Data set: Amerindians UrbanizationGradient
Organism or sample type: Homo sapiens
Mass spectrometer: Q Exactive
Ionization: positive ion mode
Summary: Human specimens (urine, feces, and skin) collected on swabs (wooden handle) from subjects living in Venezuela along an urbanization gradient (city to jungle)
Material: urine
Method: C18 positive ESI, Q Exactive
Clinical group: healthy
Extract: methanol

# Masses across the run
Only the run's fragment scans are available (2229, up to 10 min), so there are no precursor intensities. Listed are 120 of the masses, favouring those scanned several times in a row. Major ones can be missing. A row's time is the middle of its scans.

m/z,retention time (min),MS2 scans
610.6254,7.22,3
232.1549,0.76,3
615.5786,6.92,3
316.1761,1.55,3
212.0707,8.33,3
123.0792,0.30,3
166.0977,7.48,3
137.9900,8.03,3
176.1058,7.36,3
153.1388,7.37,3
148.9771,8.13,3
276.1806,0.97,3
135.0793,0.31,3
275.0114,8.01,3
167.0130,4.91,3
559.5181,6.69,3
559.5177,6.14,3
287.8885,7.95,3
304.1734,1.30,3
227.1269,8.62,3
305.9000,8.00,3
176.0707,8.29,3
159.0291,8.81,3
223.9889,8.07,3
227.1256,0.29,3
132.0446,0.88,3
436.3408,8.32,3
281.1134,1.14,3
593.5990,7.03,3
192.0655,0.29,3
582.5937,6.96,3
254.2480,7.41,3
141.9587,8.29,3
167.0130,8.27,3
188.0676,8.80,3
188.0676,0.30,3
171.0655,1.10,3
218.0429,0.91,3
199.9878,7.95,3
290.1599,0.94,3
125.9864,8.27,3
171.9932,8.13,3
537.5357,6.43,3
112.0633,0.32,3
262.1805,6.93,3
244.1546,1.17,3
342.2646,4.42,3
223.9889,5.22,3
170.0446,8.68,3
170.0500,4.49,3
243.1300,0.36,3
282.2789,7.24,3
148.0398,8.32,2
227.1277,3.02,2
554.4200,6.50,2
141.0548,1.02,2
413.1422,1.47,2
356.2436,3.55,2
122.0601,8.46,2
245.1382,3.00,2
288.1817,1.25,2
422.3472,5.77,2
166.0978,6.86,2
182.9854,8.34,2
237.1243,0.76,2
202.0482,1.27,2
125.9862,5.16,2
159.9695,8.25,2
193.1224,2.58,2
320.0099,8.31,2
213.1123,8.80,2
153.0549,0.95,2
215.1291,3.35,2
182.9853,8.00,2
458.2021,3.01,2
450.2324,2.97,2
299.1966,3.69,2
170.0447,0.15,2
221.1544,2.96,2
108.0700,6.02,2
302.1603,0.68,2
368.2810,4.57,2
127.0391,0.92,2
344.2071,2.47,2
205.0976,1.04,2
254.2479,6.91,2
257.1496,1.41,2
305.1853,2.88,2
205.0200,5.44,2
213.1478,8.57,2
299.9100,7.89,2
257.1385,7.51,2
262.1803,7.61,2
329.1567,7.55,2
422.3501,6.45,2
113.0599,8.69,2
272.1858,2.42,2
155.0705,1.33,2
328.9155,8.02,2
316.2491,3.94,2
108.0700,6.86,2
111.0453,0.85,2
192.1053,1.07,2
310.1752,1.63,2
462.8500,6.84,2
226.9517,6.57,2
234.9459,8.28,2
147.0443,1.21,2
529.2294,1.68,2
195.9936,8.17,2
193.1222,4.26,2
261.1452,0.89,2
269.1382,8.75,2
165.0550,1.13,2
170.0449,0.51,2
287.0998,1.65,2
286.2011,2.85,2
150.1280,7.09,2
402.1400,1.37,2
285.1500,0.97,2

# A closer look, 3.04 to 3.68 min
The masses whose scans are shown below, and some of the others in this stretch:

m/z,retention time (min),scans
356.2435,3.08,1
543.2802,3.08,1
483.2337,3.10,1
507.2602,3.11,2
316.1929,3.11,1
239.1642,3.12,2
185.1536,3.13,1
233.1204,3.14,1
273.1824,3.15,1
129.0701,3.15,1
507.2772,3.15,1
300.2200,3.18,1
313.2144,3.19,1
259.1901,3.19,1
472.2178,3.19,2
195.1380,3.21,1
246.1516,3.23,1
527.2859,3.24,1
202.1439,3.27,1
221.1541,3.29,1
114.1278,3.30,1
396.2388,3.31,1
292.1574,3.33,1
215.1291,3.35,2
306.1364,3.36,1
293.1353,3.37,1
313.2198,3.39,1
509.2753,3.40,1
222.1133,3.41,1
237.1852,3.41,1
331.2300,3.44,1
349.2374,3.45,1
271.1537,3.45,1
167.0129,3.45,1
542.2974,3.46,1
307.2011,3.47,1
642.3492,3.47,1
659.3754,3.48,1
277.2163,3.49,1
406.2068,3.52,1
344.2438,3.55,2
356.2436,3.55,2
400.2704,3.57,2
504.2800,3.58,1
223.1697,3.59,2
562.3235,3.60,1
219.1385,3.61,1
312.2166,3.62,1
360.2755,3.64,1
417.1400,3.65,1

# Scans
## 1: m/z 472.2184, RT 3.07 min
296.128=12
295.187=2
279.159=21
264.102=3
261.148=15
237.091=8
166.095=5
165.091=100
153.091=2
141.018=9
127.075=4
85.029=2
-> [M+NH4]+ of C22H30O10; probably alpha-CEHC glucuronide, Cc1c(C)c2c(c(C)c1OC1OC(C(=O)O)C(O)C(O)C1O)CCC(C)(CCC(=O)O)O2 or a near isomer. Class: Organooxygen compounds.
Peaks:
m/z 296.128 C15H20O6+•
m/z 279.159 C16H23O4+ loss of C6H11NO6
m/z 261.148 C16H21O3+
m/z 237.091 C16H13O2+
m/z 165.091 C10H13O2+
m/z 141.018 C6H5O4+
Possible structures for C22H30O10 [M+NH4]+ (probability):
alpha-CEHC glucuronide, Cc1c(C)c2c(c(C)c1OC1OC(C(=O)O)C(O)C(O)C1O)CCC(C)(CCC(=O)O)O2: 0.36
not listed: 0.64

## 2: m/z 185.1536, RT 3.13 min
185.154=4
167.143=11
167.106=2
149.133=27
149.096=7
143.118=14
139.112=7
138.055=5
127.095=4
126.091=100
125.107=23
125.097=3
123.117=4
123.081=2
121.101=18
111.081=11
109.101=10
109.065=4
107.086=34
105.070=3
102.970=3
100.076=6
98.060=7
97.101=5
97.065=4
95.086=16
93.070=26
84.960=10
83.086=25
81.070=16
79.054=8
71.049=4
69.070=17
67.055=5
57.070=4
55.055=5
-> The ion is C11H21O2+.
Peaks:
m/z 185.154 C11H21O2+ precursor
m/z 167.143 C11H19O+ loss of H2O
m/z 149.133 C11H17+ loss of 2 H2O
m/z 139.112 C9H15O+ loss of C2H6O
m/z 123.117 C9H15+ loss of C2H6O2
m/z 121.101 C9H13+
m/z 111.081 C7H11O+ loss of C4H10O
m/z 109.101 C8H13+ loss of C3H8O2
m/z 107.086 C8H11+
m/z 97.101 C7H13+ loss of C4H8O2
m/z 95.086 C7H11+ loss of C4H10O2
m/z 93.070 C7H9+
m/z 83.086 C6H11+ loss of C5H10O2
m/z 81.070 C6H9+ loss of C5H12O2
m/z 79.054 C6H7+
m/z 71.049 C4H7O+ loss of C7H14O
m/z 69.070 C5H9+ loss of C6H12O2
m/z 67.055 C5H7+ loss of C6H14O2
m/z 57.070 C4H9+ loss of C7H12O2
m/z 55.055 C4H7+ loss of C7H14O2

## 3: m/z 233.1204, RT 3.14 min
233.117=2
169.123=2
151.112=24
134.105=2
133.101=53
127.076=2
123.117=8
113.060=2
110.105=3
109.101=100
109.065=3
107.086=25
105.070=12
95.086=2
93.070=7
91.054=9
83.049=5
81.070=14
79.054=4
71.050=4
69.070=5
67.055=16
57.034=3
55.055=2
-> Level 4: C11H21O3S+.
Peaks:
m/z 151.112 C10H15O+
m/z 133.101 C10H13+
m/z 123.117 C9H15+ loss of C2H6O3S
m/z 109.101 C8H13+ loss of C3H8O3S
m/z 107.086 C8H11+
m/z 105.070 C8H9+
m/z 93.070 C7H9+
m/z 91.054 C7H7+
m/z 83.049 C5H7O+ loss of C6H14O2S
m/z 81.070 C6H9+ loss of C5H12O3S
m/z 69.070 C5H9+ loss of C6H12O3S
m/z 67.055 C5H7+ loss of C6H14O3S

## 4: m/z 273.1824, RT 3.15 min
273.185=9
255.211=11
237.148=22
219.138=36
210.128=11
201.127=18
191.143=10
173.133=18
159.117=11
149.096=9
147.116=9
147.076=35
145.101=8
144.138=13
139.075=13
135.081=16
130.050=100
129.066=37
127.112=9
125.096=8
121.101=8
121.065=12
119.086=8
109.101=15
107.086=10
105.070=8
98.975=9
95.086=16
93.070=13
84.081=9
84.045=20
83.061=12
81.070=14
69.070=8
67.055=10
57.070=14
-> Likely N-octanoylglutamine, CCCCCCCC(=O)NC(CCC(N)=O)C(=O)O (C13H24N2O4, [M+H]+). Class: Carboxylic acids and derivatives.
Peaks:
m/z 159.117 C12H15+
m/z 149.096 C10H13O+
m/z 147.116 C11H15+
m/z 147.076 C5H11N2O3+ (*NC(CCC(N)=O)C(=O)O)
m/z 145.101 C11H13+
m/z 144.138 C8H18NO+ (*NC(=O)CCCCCCC)
m/z 139.075 C8H11O2+ loss of C5H14N2O2
m/z 135.081 C9H11O+
m/z 130.050 C5H8NO3+ (*C(CCC(N)=O)C(=O)O)
m/z 129.066 C5H9N2O2+ loss of C8H16O2
m/z 127.112 C8H15O+ (*C(=O)CCCCCCC)
m/z 125.096 C8H13O+ loss of C5H12N2O3
m/z 121.101 C9H13+ loss of C4H12N2O4
m/z 121.065 C8H9O+
m/z 119.086 C9H11+
m/z 109.101 C8H13+ loss of C5H12N2O4
m/z 107.086 C8H11+ loss of C5H14N2O4
m/z 105.070 C8H9+
m/z 95.086 C7H11+ loss of C6H14N2O4
m/z 93.070 C7H9+ loss of C6H16N2O4
m/z 84.081 C5H10N+ loss of C8H15NO4
m/z 84.045 C4H6NO+ loss of C9H19NO3
m/z 83.061 C4H7N2+ loss of C9H18O4
m/z 81.070 C6H9+ loss of C7H16N2O4
m/z 69.070 C5H9+
m/z 67.055 C5H7+
m/z 57.070 C4H9+ (*CCCC)
Possible structures for C13H24N2O4 [M+H]+ (probability):
N-octanoylglutamine, CCCCCCCC(=O)NC(CCC(N)=O)C(=O)O: 0.71
not listed: 0.29

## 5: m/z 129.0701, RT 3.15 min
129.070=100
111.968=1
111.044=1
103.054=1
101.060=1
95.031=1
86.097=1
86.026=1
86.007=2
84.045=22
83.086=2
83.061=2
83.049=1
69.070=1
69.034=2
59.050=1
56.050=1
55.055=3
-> Ion formula probably C10H9+.

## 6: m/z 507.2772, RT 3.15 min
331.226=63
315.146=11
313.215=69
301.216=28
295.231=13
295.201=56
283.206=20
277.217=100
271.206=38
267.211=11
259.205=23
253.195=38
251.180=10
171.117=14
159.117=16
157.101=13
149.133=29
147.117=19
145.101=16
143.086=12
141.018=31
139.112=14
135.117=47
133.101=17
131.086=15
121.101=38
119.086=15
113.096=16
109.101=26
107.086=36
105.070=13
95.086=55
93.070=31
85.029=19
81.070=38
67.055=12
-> Ion formula probably C24H43O11+. A better scan would help confirm this.
Peaks:
m/z 331.226 C21H31O3+
m/z 315.146 C15H23O7+ loss of C9H20O4
m/z 313.215 C21H29O2+
m/z 277.217 C18H29O2+
m/z 271.206 C19H27O+
m/z 267.211 C20H27+
m/z 259.205 C18H27O+
m/z 253.195 C19H25+
m/z 251.180 C19H23+
m/z 171.117 C13H15+
m/z 159.117 C12H15+
m/z 157.101 C12H13+
m/z 149.133 C11H17+
m/z 147.117 C11H15+
m/z 145.101 C11H13+
m/z 143.086 C11H11+
m/z 141.018 C6H5O4+
m/z 139.112 C9H15O+
m/z 135.117 C10H15+
m/z 133.101 C10H13+
m/z 131.086 C10H11+
m/z 121.101 C9H13+
m/z 119.086 C9H11+
m/z 113.096 C7H13O+
m/z 109.101 C8H13+
m/z 107.086 C8H11+
m/z 105.070 C8H9+
m/z 95.086 C7H11+
m/z 93.070 C7H9+
m/z 85.029 C4H5O2+
m/z 81.070 C6H9+
m/z 67.055 C5H7+

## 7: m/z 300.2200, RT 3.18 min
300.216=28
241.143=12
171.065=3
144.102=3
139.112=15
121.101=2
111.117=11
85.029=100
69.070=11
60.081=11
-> Ion C16H30NO4+, likely [M+H]+ of C16H29NO4; structure open.
Peaks:
m/z 300.216 C16H30NO4+ precursor
m/z 241.143 C13H21O4+ loss of C3H9N
m/z 139.112 C9H15O+ loss of C7H15NO3
m/z 111.117 C8H15+ loss of C8H15NO4
m/z 85.029 C4H5O2+
m/z 69.070 C5H9+
m/z 60.081 C3H10N+

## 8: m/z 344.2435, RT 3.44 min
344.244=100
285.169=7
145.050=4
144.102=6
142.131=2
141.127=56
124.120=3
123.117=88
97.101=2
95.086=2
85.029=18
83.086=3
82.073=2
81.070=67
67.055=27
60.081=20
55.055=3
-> Ion C18H34NO5+, likely [M+H]+ of C18H33NO5; structure open.
Peaks:
m/z 344.244 C18H34NO5+ precursor
m/z 285.169 C15H25O5+ loss of C3H9N
m/z 145.050 C6H9O4+ loss of C12H25NO
m/z 144.102 C7H14NO2+
m/z 141.127 C9H17O+
m/z 123.117 C9H15+
m/z 85.029 C4H5O2+
m/z 81.070 C6H9+
m/z 67.055 C5H7+
m/z 60.081 C3H10N+

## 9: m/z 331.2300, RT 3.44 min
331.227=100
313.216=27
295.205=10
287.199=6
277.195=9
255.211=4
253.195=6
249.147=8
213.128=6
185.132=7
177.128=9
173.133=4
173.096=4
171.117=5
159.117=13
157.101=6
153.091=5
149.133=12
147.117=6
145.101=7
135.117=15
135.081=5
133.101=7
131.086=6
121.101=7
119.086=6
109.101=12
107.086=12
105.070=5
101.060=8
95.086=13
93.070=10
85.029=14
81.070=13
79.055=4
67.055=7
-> Ion formula probably C21H31O3+.
Peaks:
m/z 331.227 C21H31O3+ precursor
m/z 313.216 C21H29O2+ loss of H2O
m/z 295.205 C21H27O+ loss of 2 H2O
m/z 287.199 C19H27O2+ loss of C2H4O
m/z 277.195 C21H25+ loss of 3 H2O
m/z 255.211 C19H27+ loss of C2H4O3
m/z 253.195 C19H25+ loss of C2H6O3
m/z 213.128 C15H17O+ loss of C6H14O2
m/z 185.132 C14H17+ loss of C7H14O3
m/z 177.128 C12H17O+ loss of C9H14O2
m/z 173.133 C13H17+ loss of C8H14O3
m/z 173.096 C12H13O+ loss of C9H18O2
m/z 171.117 C13H15+ loss of C8H16O3
m/z 159.117 C12H15+ loss of C9H16O3
m/z 157.101 C12H13+ loss of C9H18O3
m/z 153.091 C9H13O2+ loss of C12H18O
m/z 149.133 C11H17+ loss of C10H14O3
m/z 147.117 C11H15+ loss of C10H16O3
m/z 145.101 C11H13+ loss of C10H18O3
m/z 135.117 C10H15+ loss of C11H16O3
m/z 135.081 C9H11O+ loss of C12H20O2
m/z 133.101 C10H13+ loss of C11H18O3
m/z 131.086 C10H11+
m/z 121.101 C9H13+
m/z 119.086 C9H11+
m/z 109.101 C8H13+
m/z 107.086 C8H11+
m/z 105.070 C8H9+
m/z 101.060 C5H9O2+
m/z 95.086 C7H11+
m/z 93.070 C7H9+
m/z 85.029 C4H5O2+
m/z 81.070 C6H9+
m/z 79.055 C6H7+
m/z 67.055 C5H7+

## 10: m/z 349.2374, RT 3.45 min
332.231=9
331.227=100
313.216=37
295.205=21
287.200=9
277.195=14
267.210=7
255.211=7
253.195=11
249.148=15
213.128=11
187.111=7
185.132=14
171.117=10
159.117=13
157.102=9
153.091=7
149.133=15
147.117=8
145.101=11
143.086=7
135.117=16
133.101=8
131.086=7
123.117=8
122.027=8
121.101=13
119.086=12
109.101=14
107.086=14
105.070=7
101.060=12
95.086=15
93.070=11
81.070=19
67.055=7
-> Level 3: related to the [M+H]+ ion of Alfaxalone, CC(=O)C1CCC2C3CCC4CC(O)CCC4(C)C3C(=O)CC12C, with +O (+15.9949 Da). So [M+H]+ of C21H32O4. The formula is firmer than the structure.
Peaks:
m/z 331.227 C21H31O3+ loss of H2O
m/z 313.216 C21H29O2+ loss of 2 H2O
m/z 295.205 C21H27O+ loss of 3 H2O
m/z 255.211 C19H27+ loss of C2H6O4
m/z 187.111 C13H15O+ loss of C8H18O3
m/z 185.132 C14H17+ loss of C7H16O4
m/z 171.117 C13H15+ loss of C8H18O4
m/z 159.117 C12H15+ loss of C9H18O4
m/z 157.102 C12H13+ loss of C9H20O4
m/z 153.091 C9H13O2+ loss of C12H20O2
m/z 149.133 C11H17+
m/z 147.117 C11H15+
m/z 145.101 C11H13+
m/z 143.086 C11H11+
m/z 135.117 C10H15+
m/z 133.101 C10H13+
m/z 131.086 C10H11+
m/z 121.101 C9H13+
m/z 119.086 C9H11+
m/z 109.101 C8H13+
m/z 107.086 C8H11+
m/z 105.070 C8H9+
m/z 101.060 C5H9O2+
m/z 95.086 C7H11+
m/z 93.070 C7H9+
m/z 81.070 C6H9+
m/z 67.055 C5H7+

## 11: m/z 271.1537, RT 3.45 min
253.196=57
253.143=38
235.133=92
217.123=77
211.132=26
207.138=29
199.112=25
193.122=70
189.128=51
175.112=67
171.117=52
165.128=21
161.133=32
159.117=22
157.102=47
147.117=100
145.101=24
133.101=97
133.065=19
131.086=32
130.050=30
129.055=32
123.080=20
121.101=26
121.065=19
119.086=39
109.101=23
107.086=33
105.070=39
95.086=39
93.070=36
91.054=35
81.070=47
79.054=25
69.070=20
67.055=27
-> Ion C14H23O5+, likely [M+H]+ of C14H22O5; structure open.
Peaks:
m/z 253.143 C14H21O4+ loss of H2O
m/z 235.133 C14H19O3+ loss of 2 H2O
m/z 217.123 C14H17O2+ loss of 3 H2O
m/z 207.138 C13H19O2+ loss of CH2O2 + H2O
m/z 199.112 C14H15O+
m/z 193.122 C12H17O2+ loss of C2H6O3
m/z 189.128 C13H17O+
m/z 175.112 C12H15O+
m/z 171.117 C13H15+
m/z 165.128 C11H17O+ loss of C3H6O4
m/z 161.133 C12H17+ loss of C2H6O5
m/z 159.117 C12H15+
m/z 157.102 C12H13+
m/z 147.117 C11H15+ loss of C3H8O5
m/z 145.101 C11H13+
m/z 133.101 C10H13+ loss of C4H10O5
m/z 133.065 C9H9O+
m/z 131.086 C10H11+
m/z 129.055 C6H9O3+ loss of C8H14O2
m/z 123.080 C8H11O+ loss of C6H12O4
m/z 121.101 C9H13+ loss of C5H10O5
m/z 121.065 C8H9O+ loss of C6H14O4
m/z 119.086 C9H11+ loss of C5H12O5
m/z 109.101 C8H13+ loss of C6H10O5
m/z 107.086 C8H11+ loss of C6H12O5
m/z 105.070 C8H9+ loss of C6H14O5
m/z 95.086 C7H11+ loss of C7H12O5
m/z 93.070 C7H9+ loss of C7H14O5
m/z 91.054 C7H7+ loss of C7H16O5
m/z 81.070 C6H9+ loss of C8H14O5
m/z 79.054 C6H7+ loss of C8H16O5
m/z 69.070 C5H9+
m/z 67.055 C5H7+

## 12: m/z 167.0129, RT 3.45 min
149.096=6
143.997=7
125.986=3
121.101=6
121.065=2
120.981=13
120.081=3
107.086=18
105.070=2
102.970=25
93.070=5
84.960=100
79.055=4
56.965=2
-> Reads as inorganic or metal-containing ion.

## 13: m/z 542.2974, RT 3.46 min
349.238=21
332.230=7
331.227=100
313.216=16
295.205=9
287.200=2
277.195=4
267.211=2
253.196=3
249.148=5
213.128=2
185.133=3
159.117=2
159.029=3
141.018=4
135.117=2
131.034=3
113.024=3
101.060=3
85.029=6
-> Ion C27H44NO10+, likely [M+NH4]+ of C27H40O10; structure open.
Peaks:
m/z 349.238 C21H33O4+ loss of C6H11NO6
m/z 331.227 C21H31O3+
m/z 313.216 C21H29O2+
m/z 295.205 C21H27O+
m/z 277.195 C21H25+
m/z 249.148 C15H21O3+
m/z 85.029 C4H5O2+
Possible structures for C27H40O10 [M+NH4]+ (probability):
CC12CC(=O)C3C(CCC4CC(O)CCC43C)C1CCC2C(=O)COC1OC(C(=O)O)C(O)C(O)C1O: 0.07
CC12CC(=O)C3C(CCC4CC(OC5OC(C(=O)O)C(O)C(O)C5O)CCC43C)C1CCC2C(=O)CO: 0.06
not listed: 0.87

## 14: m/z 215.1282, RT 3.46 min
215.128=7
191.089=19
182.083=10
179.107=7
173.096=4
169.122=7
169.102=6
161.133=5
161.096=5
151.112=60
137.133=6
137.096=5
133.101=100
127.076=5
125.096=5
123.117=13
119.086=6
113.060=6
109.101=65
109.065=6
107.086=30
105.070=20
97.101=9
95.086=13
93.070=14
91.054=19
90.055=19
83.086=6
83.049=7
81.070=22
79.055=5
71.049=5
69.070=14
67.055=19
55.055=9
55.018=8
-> Ion C11H19O4+, likely [M+H]+ of C11H18O4; structure open.
Peaks:
m/z 215.128 C11H19O4+ precursor
m/z 179.107 C11H15O2+ loss of 2 H2O
m/z 169.122 C10H17O2+ loss of CH2O2
m/z 161.096 C11H13O+ loss of 3 H2O
m/z 151.112 C10H15O+ loss of CH2O2 + H2O
m/z 137.133 C10H17+ loss of CH2O4
m/z 137.096 C9H13O+ loss of C2H6O3
m/z 133.101 C10H13+
m/z 127.076 C7H11O2+ loss of C4H8O2
m/z 125.096 C8H13O+ loss of C3H6O3
m/z 123.117 C9H15+ loss of C2H4O4
m/z 119.086 C9H11+
m/z 113.060 C6H9O2+ loss of C5H10O2
m/z 109.101 C8H13+ loss of C3H6O4
m/z 109.065 C7H9O+ loss of C4H10O3
m/z 107.086 C8H11+ loss of C3H8O4
m/z 105.070 C8H9+
m/z 97.101 C7H13+ loss of C4H6O4
m/z 95.086 C7H11+ loss of C4H8O4
m/z 93.070 C7H9+ loss of C4H10O4
m/z 91.054 C7H7+
m/z 83.086 C6H11+ loss of C5H8O4
m/z 83.049 C5H7O+ loss of C6H12O3
m/z 81.070 C6H9+ loss of C5H10O4
m/z 79.055 C6H7+ loss of C5H12O4
m/z 71.049 C4H7O+ loss of C7H12O3
m/z 69.070 C5H9+ loss of C6H10O4
m/z 67.055 C5H7+ loss of C6H12O4
m/z 55.055 C4H7+ loss of C7H12O4
m/z 55.018 C3H3O+ loss of C8H16O3

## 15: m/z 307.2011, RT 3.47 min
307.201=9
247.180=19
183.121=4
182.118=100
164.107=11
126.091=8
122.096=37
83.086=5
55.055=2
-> Ion formula probably C17H27N2O3+.
Peaks:
m/z 307.201 C17H27N2O3+ precursor
m/z 247.180 C15H23N2O+ loss of C2H4O2
m/z 182.118 C10H16NO2+ loss of C7H11NO
m/z 164.107 C10H14NO+ loss of C7H13NO2
m/z 126.091 C7H12NO+ loss of C10H15NO2
m/z 122.096 C8H12N+ loss of C9H15NO3
m/z 83.086 C6H11+

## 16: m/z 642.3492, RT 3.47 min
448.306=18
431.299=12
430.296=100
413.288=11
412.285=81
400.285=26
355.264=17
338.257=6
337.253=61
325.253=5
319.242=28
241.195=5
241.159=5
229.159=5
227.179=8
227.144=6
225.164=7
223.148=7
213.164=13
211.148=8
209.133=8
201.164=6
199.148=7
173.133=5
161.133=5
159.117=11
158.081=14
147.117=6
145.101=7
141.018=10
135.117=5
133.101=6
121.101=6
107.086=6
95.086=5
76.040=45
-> Tentatively CC(CCC(=O)NCC(=O)O)C1CCC2C3C(O)CC4CC(OC5OC(C(=O)O)C(O)C(O)C5O)CCC4(C)C3CC(O)C12C or a related isomer (C32H51NO12, [M+H]+). Class: Steroids and steroid derivatives.
Peaks:
m/z 448.306 C26H42NO5+ loss of C6H10O7
m/z 430.296 C26H40NO4+
m/z 412.285 C26H38NO3+
m/z 400.285 C25H38NO3+
m/z 355.264 C24H35O2+
m/z 337.253 C24H33O+
m/z 325.253 C23H33O+
m/z 319.242 C24H31+
m/z 241.195 C18H25+
m/z 241.159 C17H21O+
m/z 229.159 C16H21O+
m/z 227.179 C17H23+
m/z 227.144 C16H19O+
m/z 225.164 C17H21+
m/z 223.148 C17H19+
m/z 213.164 C16H21+
m/z 211.148 C16H19+
m/z 209.133 C16H17+
m/z 201.164 C15H21+
m/z 199.148 C15H19+
m/z 173.133 C13H17+
m/z 161.133 C12H17+
m/z 159.117 C12H15+
m/z 158.081 C7H12NO3+
m/z 147.117 C11H15+
m/z 145.101 C11H13+
m/z 141.018 C6H5O4+
m/z 135.117 C10H15+
m/z 133.101 C10H13+
m/z 121.101 C9H13+
m/z 107.086 C8H11+
m/z 95.086 C7H11+
m/z 76.040 C2H6NO2+
Possible structures for C32H51NO12 [M+H]+ (probability):
CC(CCC(=O)NCC(=O)O)C1CCC2C3C(O)CC4CC(OC5OC(C(=O)O)C(O)C(O)C5O)CCC4(C)C3CC(O)C12C: 0.09
CC(CCC(=O)NCC(=O)O)C1CCC2C3CCC4CC(OC5OC(C(=O)O)C(O)C(O)C5O)CC(O)C4(C)C3CC(O)C12C: 0.04
CC(CCC(=O)NCC(=O)O)C1CCC2C3C(O)CC4CC(O)CCC4(C)C3CC(OC3OC(C(=O)O)C(O)C(O)C3O)C12C (in silico): 0.03
not listed: 0.84

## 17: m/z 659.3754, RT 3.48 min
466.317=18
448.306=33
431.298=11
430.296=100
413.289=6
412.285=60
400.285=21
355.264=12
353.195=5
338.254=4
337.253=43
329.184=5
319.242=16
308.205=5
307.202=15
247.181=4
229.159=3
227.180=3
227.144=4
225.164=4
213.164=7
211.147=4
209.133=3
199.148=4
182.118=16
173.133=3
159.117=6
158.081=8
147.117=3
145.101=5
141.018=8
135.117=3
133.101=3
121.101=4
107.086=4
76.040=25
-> Elutes with scan 16, and together they fit one molecule, C32H51NO12, as [M+H]+ there and [M+NH4]+ here. So this ion is probably C32H55N2O12+.
Peaks:
m/z 466.317 C26H44NO6+ loss of C6H11NO6
m/z 448.306 C26H42NO5+
m/z 430.296 C26H40NO4+
m/z 412.285 C23H40O6+•
m/z 400.285 C25H38NO3+
m/z 355.264 C24H35O2+
m/z 353.195 C19H29O6+
m/z 337.253 C24H33O+
m/z 319.242 C24H31+
m/z 307.202 C17H27N2O3+
m/z 227.144 C16H19O+
m/z 225.164 C17H21+
m/z 213.164 C16H21+
m/z 182.118 C10H16NO2+
m/z 159.117 C12H15+
m/z 158.081 C7H12NO3+
m/z 145.101 C11H13+
m/z 141.018 C6H5O4+
m/z 76.040 C2H6NO2+
Possible structures for C32H51NO12 [M+NH4]+ (probability):
CC(CCC(=O)NCC(=O)O)C1CCC2C3CCC4CC(OC5OC(C(=O)O)C(O)C(O)C5O)CC(O)C4(C)C3CC(O)C12C: 0.05
CC(CCC(=O)NCC(=O)O)C1CCC2C3C(O)CC4CC(OC5OC(C(=O)O)C(O)C(O)C5O)CCC4(C)C3CC(O)C12C: 0.04
CC(CCC(=O)NCC(=O)O)C1CCC2C3C(OC4OC(C(=O)O)C(O)C(O)C4O)C(O)C4CC(O)CCC4(C)C3CCC12C (in silico): 0.03
not listed: 0.88

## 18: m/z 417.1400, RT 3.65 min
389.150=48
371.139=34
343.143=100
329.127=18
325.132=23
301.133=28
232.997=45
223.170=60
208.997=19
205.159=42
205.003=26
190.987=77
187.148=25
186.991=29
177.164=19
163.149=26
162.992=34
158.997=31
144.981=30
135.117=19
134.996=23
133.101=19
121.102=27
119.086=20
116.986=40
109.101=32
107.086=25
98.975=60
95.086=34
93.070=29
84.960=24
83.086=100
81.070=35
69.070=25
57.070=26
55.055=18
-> Reads as metal adduct ion.

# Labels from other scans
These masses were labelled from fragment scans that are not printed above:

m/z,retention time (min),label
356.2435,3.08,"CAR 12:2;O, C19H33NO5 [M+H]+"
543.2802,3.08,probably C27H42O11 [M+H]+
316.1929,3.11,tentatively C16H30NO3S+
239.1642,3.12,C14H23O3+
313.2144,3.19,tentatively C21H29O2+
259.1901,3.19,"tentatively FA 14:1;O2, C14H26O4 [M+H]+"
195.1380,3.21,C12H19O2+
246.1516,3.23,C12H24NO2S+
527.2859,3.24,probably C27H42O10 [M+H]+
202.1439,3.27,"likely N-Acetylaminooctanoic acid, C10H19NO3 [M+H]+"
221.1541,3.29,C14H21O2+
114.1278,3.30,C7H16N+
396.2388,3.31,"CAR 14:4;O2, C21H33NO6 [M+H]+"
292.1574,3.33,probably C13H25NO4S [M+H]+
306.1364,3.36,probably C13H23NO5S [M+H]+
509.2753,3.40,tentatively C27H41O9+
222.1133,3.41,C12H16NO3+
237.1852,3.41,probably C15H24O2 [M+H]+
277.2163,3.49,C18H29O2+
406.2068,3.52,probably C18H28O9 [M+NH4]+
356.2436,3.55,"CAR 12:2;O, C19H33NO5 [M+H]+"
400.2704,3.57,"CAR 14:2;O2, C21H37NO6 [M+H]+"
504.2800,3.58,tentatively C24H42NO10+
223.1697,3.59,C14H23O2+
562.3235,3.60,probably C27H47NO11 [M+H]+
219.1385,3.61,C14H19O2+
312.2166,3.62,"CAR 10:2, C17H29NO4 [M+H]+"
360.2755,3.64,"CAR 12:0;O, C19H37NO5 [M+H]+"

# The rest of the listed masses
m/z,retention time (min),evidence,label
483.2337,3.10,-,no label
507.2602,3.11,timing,probably [M+H-2H2O]+ of the molecule that gives 543.2802 (C27H42O11)
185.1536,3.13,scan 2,C11H21O2+
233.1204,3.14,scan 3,C11H21O3S+
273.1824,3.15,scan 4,"likely N-octanoylglutamine, C13H24N2O4 [M+H]+"
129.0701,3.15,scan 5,tentatively C10H9+
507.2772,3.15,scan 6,tentatively C24H43O11+
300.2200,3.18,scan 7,probably C16H29NO4 [M+H]+
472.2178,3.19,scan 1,"likely alpha-CEHC glucuronide or an isomer, C22H30O10 [M+NH4]+"
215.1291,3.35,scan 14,probably C11H18O4 [M+H]+
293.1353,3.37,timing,probably [M+Na]+ of the molecule that gives 271.1537 (C14H22O5)
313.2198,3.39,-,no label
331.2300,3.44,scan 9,tentatively C21H31O3+
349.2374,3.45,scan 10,probably C21H32O4 [M+H]+
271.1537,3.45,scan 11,probably C14H22O5 [M+H]+
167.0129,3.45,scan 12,probably an inorganic or metal-containing ion
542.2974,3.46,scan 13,probably C27H40O10 [M+NH4]+
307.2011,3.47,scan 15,tentatively C17H27N2O3+
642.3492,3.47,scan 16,"tentatively CC(CCC(=O)NCC(=O)O)C1CCC2C3C(O)CC4CC(OC5OC(C(=O)O)C(O)C(O)C5O)CCC4(C)C3CC(O)C12C or an isomer, C32H51NO12 [M+H]+"
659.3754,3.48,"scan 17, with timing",probably [M+NH4]+ of the molecule that gives 642.3492 (C32H51NO12)
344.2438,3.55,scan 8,probably C18H33NO5 [M+H]+
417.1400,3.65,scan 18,probably a metal adduct ion

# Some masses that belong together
- At 3.08 min, 2 masses probably come from one molecule, C27H42O11: 543.2802 [M+H]+ and 507.2602 [M+H-2H2O]+.
- At 3.45 min, 2 masses probably come from one molecule, C14H22O5: 271.1537 [M+H]+ and 293.1353 [M+Na]+.
- At 3.47 min, 2 masses probably come from one molecule, tentatively CC(CCC(=O)NCC(=O)O)C1CCC2C3C(O)CC4CC(OC5OC(C(=O)O)C(O)C(O)C5O)CCC4(C)C3CC(O)C12C or an isomer (C32H51NO12): 642.3492 [M+H]+ and 659.3754 [M+NH4]+.